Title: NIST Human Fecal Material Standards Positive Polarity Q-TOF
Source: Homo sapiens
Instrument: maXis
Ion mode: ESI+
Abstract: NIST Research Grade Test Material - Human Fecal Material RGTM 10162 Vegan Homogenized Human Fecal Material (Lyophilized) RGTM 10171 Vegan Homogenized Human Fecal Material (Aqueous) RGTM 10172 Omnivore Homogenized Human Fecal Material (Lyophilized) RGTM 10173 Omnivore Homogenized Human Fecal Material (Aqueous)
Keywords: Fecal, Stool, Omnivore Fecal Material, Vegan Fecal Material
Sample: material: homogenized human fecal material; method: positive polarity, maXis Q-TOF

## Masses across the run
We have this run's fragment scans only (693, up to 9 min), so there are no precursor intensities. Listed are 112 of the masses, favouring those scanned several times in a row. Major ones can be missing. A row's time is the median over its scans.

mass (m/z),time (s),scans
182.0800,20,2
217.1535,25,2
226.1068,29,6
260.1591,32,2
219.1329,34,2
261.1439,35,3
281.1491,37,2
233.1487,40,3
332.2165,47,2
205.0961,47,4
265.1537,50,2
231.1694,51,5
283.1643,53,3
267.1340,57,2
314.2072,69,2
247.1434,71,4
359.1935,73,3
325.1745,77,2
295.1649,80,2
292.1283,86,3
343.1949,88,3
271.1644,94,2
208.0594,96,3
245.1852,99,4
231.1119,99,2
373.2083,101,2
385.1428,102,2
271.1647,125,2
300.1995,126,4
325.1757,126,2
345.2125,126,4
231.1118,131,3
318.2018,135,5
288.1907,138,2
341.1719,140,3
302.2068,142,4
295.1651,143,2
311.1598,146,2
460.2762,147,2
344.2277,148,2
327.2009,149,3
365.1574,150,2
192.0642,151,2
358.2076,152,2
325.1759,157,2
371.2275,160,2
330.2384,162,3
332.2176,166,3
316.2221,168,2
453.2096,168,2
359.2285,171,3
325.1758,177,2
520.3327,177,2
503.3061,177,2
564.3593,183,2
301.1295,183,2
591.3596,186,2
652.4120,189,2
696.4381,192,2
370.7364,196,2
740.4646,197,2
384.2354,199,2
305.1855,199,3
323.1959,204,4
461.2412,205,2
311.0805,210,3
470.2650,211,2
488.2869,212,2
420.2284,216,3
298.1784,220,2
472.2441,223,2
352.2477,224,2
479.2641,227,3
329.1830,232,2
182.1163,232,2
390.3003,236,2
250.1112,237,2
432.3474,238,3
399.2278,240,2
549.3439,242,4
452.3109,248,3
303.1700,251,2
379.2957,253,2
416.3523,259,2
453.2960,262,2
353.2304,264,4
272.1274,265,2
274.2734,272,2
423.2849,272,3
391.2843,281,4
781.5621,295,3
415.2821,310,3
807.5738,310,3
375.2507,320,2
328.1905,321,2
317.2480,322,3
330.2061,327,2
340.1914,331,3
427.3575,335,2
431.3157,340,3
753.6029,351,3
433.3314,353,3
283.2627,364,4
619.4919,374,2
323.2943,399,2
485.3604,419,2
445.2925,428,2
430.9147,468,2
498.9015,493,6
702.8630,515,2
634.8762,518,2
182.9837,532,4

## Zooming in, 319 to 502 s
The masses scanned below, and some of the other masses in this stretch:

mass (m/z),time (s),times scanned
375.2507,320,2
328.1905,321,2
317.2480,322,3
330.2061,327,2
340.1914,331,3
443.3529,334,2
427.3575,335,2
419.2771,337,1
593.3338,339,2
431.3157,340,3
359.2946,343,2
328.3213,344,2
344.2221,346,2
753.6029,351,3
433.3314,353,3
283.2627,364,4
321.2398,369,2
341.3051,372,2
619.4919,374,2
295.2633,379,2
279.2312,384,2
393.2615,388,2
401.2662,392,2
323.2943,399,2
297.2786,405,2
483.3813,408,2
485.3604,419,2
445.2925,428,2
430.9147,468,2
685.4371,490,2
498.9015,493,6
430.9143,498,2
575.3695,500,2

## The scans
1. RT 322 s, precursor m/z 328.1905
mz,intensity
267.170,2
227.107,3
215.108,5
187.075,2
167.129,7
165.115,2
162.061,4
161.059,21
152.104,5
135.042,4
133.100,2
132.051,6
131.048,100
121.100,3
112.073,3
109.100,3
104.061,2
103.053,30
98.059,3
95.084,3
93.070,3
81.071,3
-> Composition C20H26NO3+; not identified further. Estimated probability 1.00. Class: Benzodioxoles.
Annotated peaks:
- m/z 103.053 C8H7+
- m/z 131.048 C9H7O+
- m/z 161.059 C10H9O2+

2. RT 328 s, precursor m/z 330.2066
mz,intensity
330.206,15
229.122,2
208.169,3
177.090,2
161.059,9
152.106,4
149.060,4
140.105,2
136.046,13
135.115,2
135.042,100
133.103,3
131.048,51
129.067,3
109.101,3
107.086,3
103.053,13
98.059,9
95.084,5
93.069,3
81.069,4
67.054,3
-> Composition C20H28NO3+; not identified further. Estimated probability 1.00.
Annotated peaks:
- m/z 95.084 C7H11+
- m/z 98.059 C5H8NO+
- m/z 103.053 C8H7+
- m/z 131.048 C9H7O+
- m/z 135.042 C8H7O2+
- m/z 152.106 C9H14NO+
- m/z 161.059 C10H9O2+
- m/z 330.206 C20H28NO3+ (precursor)

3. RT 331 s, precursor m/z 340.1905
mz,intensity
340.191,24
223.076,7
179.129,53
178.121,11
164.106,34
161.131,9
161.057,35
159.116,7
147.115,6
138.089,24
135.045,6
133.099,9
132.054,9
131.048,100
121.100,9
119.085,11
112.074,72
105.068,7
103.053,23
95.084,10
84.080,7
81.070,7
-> Composition C21H26NO3+; not identified further. Estimated probability 0.98.
Annotated peaks:
- m/z 81.070 C6H9+
- m/z 84.080 C5H10N+
- m/z 95.084 C7H11+
- m/z 103.053 C8H7+
- m/z 105.068 C8H9+
- m/z 112.074 C6H10NO+
- m/z 119.085 C9H11+
- m/z 121.100 C9H13+
- m/z 131.048 C9H7O+
- m/z 133.099 C10H13+
- m/z 138.089 C8H12NO+
- m/z 147.115 C11H15+
- m/z 159.116 C12H15+
- m/z 161.057 C10H9O2+
- m/z 161.131 C12H17+
- m/z 164.106 C10H14NO+
- m/z 178.121 C11H16NO+
- m/z 340.191 C21H26NO3+ (precursor)

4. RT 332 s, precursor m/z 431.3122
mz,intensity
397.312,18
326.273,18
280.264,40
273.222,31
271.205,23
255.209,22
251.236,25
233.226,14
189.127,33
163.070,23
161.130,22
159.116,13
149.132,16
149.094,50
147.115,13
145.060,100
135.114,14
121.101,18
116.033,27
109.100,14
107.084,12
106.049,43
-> Ion C22H43N2O6+, likely [M+H]+ of C22H42N2O6; structure open. This scan alone may not settle the call. Estimated probability 0.89.
Chance of each structure for C22H42N2O6 [M+H]+:
- N-3-hydroxy-13-methyl-hexadecanoyl glycyl-serine, CC(C)CCCCCCCCCCCC(O)CC(=O)NCC(=O)NC(CO)C(=O)O: 0.24
- CCCCCCCCCCCCCCC(O)CC(=O)NCC(=O)NC(CO)C(=O)O (in silico): 0.04
- other: 0.72
Annotated peaks:
- m/z 106.049 C3H8NO3+
- m/z 107.084 C8H11+
- m/z 109.100 C8H13+
- m/z 116.033 C4H6NO3+
- m/z 121.101 C9H13+
- m/z 135.114 C10H15+
- m/z 145.060 C5H9N2O3+
- m/z 147.115 C11H15+
- m/z 149.094 C10H13O+
- m/z 159.116 C12H15+
- m/z 161.130 C12H17+
- m/z 163.070 C5H11N2O4+
- m/z 233.226 C17H29+
- m/z 251.236 C17H31O+
- m/z 255.209 C19H27+
- m/z 271.205 C19H27O+

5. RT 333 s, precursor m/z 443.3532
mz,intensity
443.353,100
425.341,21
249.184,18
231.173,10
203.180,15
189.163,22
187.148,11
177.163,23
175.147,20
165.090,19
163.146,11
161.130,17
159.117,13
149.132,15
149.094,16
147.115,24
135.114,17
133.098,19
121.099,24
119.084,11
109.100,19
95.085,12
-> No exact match. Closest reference: Soyaspongenol C, CC1(C)C=CC2(C)CCC3(C)C(=CCC4C5(C)CCC(O)C(C)(CO)C5CCC43C)C2C1 ([M+H]+ 441.3727), shifted by +1.9793 (+O -CH2). 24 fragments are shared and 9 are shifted. Ion C29H47O3+, neutral C29H46O3. The formula is firmer than the structure.
Annotated peaks:
- m/z 95.085 C7H11+
- m/z 109.100 C8H13+
- m/z 119.084 C9H11+
- m/z 121.099 C9H13+
- m/z 147.115 C11H15+
- m/z 149.094 C10H13O+
- m/z 149.132 C11H17+
- m/z 161.130 C12H17+
- m/z 163.146 C12H19+
- m/z 175.147 C13H19+
- m/z 177.163 C13H21+
- m/z 187.148 C14H19+
- m/z 189.163 C14H21+
- m/z 231.173 C16H23O+
- m/z 249.184 C16H25O2+
- m/z 443.353 C29H47O3+ (precursor)

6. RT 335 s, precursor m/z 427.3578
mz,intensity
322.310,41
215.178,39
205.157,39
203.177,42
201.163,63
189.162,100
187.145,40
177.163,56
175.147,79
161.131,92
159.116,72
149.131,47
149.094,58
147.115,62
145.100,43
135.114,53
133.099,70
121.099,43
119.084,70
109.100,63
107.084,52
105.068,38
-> Composition C29H47O2+; not identified further. Estimated probability 1.00.
Annotated peaks:
- m/z 105.068 C8H9+
- m/z 107.084 C8H11+
- m/z 109.100 C8H13+
- m/z 119.084 C9H11+
- m/z 121.099 C9H13+
- m/z 133.099 C10H13+
- m/z 135.114 C10H15+
- m/z 145.100 C11H13+
- m/z 147.115 C11H15+
- m/z 149.094 C10H13O+
- m/z 149.131 C11H17+
- m/z 159.116 C12H15+
- m/z 161.131 C12H17+
- m/z 175.147 C13H19+
- m/z 177.163 C13H21+
- m/z 187.145 C14H19+
- m/z 189.162 C14H21+
- m/z 201.163 C15H21+
- m/z 203.177 C15H23+
- m/z 205.157 C14H21O+
- m/z 215.178 C16H23+

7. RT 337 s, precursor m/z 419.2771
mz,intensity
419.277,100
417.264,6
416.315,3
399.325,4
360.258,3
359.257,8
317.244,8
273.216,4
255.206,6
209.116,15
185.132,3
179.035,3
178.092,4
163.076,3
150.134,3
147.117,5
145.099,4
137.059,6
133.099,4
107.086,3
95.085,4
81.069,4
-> Ion formula probably C25H39O5+. Estimated probability 0.55.
Chance of each structure for C25H38O5 [M+H]+:
- CC(=O)OC1CCC2(C)C(CCC3C2CC2(OCCO2)C2(C)C(C(C)=O)CCC32)C1: 0.09
- CC(=O)OC1(OC(C)=O)CCC2(C)C(CCC3C2CCC2(C)C(C(C)=O)CCC32)C1: 0.04
- other: 0.87
Annotated peaks:
- m/z 81.069 C6H9+
- m/z 95.085 C7H11+
- m/z 133.099 C10H13+
- m/z 137.059 C8H9O2+
- m/z 145.099 C11H13+
- m/z 185.132 C14H17+
- m/z 209.116 C12H17O3+
- m/z 255.206 C19H27+
- m/z 317.244 C21H33O2+
- m/z 359.257 C23H35O3+
- m/z 419.277 C25H39O5+ (precursor)

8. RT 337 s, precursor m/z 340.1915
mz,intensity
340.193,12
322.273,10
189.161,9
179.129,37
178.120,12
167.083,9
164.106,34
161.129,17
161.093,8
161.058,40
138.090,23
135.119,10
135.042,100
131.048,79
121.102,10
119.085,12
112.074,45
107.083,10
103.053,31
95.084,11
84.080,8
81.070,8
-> Composition C21H26NO3+; not identified further. Estimated probability 0.97. Class: Benzodioxoles.
Annotated peaks:
- m/z 81.070 C6H9+
- m/z 84.080 C5H10N+
- m/z 95.084 C7H11+
- m/z 103.053 C8H7+
- m/z 112.074 C6H10NO+
- m/z 119.085 C9H11+
- m/z 131.048 C9H7O+
- m/z 135.042 C8H7O2+
- m/z 138.090 C8H12NO+
- m/z 161.058 C10H9O2+
- m/z 161.093 C11H13O+
- m/z 164.106 C10H14NO+
- m/z 167.083 C13H11+
- m/z 178.120 C11H16NO+
- m/z 189.161 C14H21+

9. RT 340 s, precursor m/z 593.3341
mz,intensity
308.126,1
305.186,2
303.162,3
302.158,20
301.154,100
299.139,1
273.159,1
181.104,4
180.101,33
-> Composition C33H45N4O6+; not identified further. Estimated probability 1.00.
Annotated peaks:
- m/z 180.101 C10H14NO2+

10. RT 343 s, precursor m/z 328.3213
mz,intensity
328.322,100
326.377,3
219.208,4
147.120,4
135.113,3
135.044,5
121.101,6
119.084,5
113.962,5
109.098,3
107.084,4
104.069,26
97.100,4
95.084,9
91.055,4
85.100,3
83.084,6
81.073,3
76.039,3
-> Formula candidates: C20H42NO2+ 0.64. Top candidate: [M+H]+ of C20H41NO2. Assuming C20H42NO2+: peaks explained: 121.101 C9H13+, 119.084 C9H11+, 107.084 C8H11+, 104.069 C4H10NO2+, 97.100 C7H13+, 95.084 C7H11+, 85.100 C6H13+, 83.084 C6H11+, 76.039 C2H6NO2+.

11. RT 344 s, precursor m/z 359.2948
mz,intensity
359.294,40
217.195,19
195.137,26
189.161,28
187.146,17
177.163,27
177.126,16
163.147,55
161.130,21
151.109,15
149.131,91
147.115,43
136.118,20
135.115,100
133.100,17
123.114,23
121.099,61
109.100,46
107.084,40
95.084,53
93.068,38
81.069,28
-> Putatively Lithocholic acid (C24H40O3, [M+H-H2O]+): CC(CCC(=O)O)C1CCC2C3CCC4CC(O)CCC4(C)C3CCC12C.
Annotated peaks:
- m/z 95.084 C7H11+
- m/z 107.084 C8H11+
- m/z 109.100 C8H13+
- m/z 121.099 C9H13+
- m/z 133.100 C10H13+
- m/z 135.115 C10H15+
- m/z 147.115 C11H15+
- m/z 149.131 C11H17+
- m/z 151.109 C10H15O+
- m/z 161.130 C12H17+
- m/z 163.147 C12H19+
- m/z 177.126 C12H17O+
- m/z 177.163 C13H21+
- m/z 187.146 C14H19+
- m/z 189.161 C14H21+
- m/z 195.137 C12H19O2+
- m/z 359.294 C24H39O2+ (precursor)

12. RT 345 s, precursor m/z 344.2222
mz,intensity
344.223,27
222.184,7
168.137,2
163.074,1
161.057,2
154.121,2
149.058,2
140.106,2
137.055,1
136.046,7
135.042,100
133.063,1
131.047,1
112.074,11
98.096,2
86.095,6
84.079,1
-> [M+H]+, C21H29NO3, c12ccc(C=CCCCCCCC(=O)N3CCCCC3)cc1OCO2, Piperolein B [level 2] Regioisomers cannot be ruled out by MS2.
Annotated peaks:
- m/z 84.079 C5H10N+ tetrahydropyridinium (piperidine type)
- m/z 86.095 C5H12N+
- m/z 98.096 C6H12N+
- m/z 112.074 C6H10NO+
- m/z 131.047 C9H7O+
- m/z 133.063 C9H9O+
- m/z 135.042 C8H7O2+
- m/z 140.106 C8H14NO+
- m/z 154.121 C9H16NO+
- m/z 222.184 C14H24NO+
- m/z 344.223 C21H30NO3+ (precursor)

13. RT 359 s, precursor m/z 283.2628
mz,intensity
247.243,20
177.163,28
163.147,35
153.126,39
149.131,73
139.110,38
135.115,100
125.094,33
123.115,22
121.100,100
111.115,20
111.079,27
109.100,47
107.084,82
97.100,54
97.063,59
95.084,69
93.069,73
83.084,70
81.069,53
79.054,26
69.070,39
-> Composition C18H35O2+; not identified further. Estimated probability 1.00. Class: Fatty Acyls.
Annotated peaks:
- m/z 69.070 C5H9+
- m/z 79.054 C6H7+
- m/z 81.069 C6H9+
- m/z 83.084 C6H11+
- m/z 93.069 C7H9+
- m/z 95.084 C7H11+
- m/z 97.063 C6H9O+
- m/z 97.100 C7H13+
- m/z 107.084 C8H11+
- m/z 109.100 C8H13+
- m/z 111.079 C7H11O+
- m/z 111.115 C8H15+
- m/z 121.100 C9H13+
- m/z 123.115 C9H15+
- m/z 125.094 C8H13O+
- m/z 135.115 C10H15+
- m/z 139.110 C9H15O+
- m/z 149.131 C11H17+
- m/z 153.126 C10H17O+

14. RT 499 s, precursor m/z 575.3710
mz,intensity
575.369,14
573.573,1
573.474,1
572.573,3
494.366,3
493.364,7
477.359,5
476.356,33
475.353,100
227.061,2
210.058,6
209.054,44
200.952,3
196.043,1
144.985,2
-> Formula candidates: C29H55N2O7S+ 0.10.

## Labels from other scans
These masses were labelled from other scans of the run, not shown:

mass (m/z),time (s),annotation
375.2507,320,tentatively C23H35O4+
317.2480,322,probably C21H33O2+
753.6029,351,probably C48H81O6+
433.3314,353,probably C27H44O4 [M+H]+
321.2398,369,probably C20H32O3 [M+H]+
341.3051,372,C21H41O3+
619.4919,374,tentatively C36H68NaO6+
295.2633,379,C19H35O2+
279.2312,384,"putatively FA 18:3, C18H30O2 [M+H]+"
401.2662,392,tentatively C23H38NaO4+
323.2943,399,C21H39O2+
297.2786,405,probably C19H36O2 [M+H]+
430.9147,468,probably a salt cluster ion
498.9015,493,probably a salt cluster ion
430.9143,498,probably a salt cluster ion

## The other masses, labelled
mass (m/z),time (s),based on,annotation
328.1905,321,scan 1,C20H26NO3+
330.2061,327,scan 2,C20H28NO3+
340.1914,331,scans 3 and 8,C21H26NO3+
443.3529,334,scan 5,probably C29H46O3 [M+H]+
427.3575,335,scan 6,C29H47O2+
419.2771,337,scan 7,tentatively C25H39O5+
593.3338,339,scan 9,C33H45N4O6+
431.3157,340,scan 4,probably C22H42N2O6 [M+H]+
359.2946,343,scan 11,"putatively Lithocholic acid, C24H40O3 [M+H-H2O]+"
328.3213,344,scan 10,unassigned
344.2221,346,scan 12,"putatively Piperolein B, C21H29NO3 [M+H]+"
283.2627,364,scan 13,C18H35O2+
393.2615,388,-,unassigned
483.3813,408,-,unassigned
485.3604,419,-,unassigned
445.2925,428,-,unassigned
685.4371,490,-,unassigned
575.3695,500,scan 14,unassigned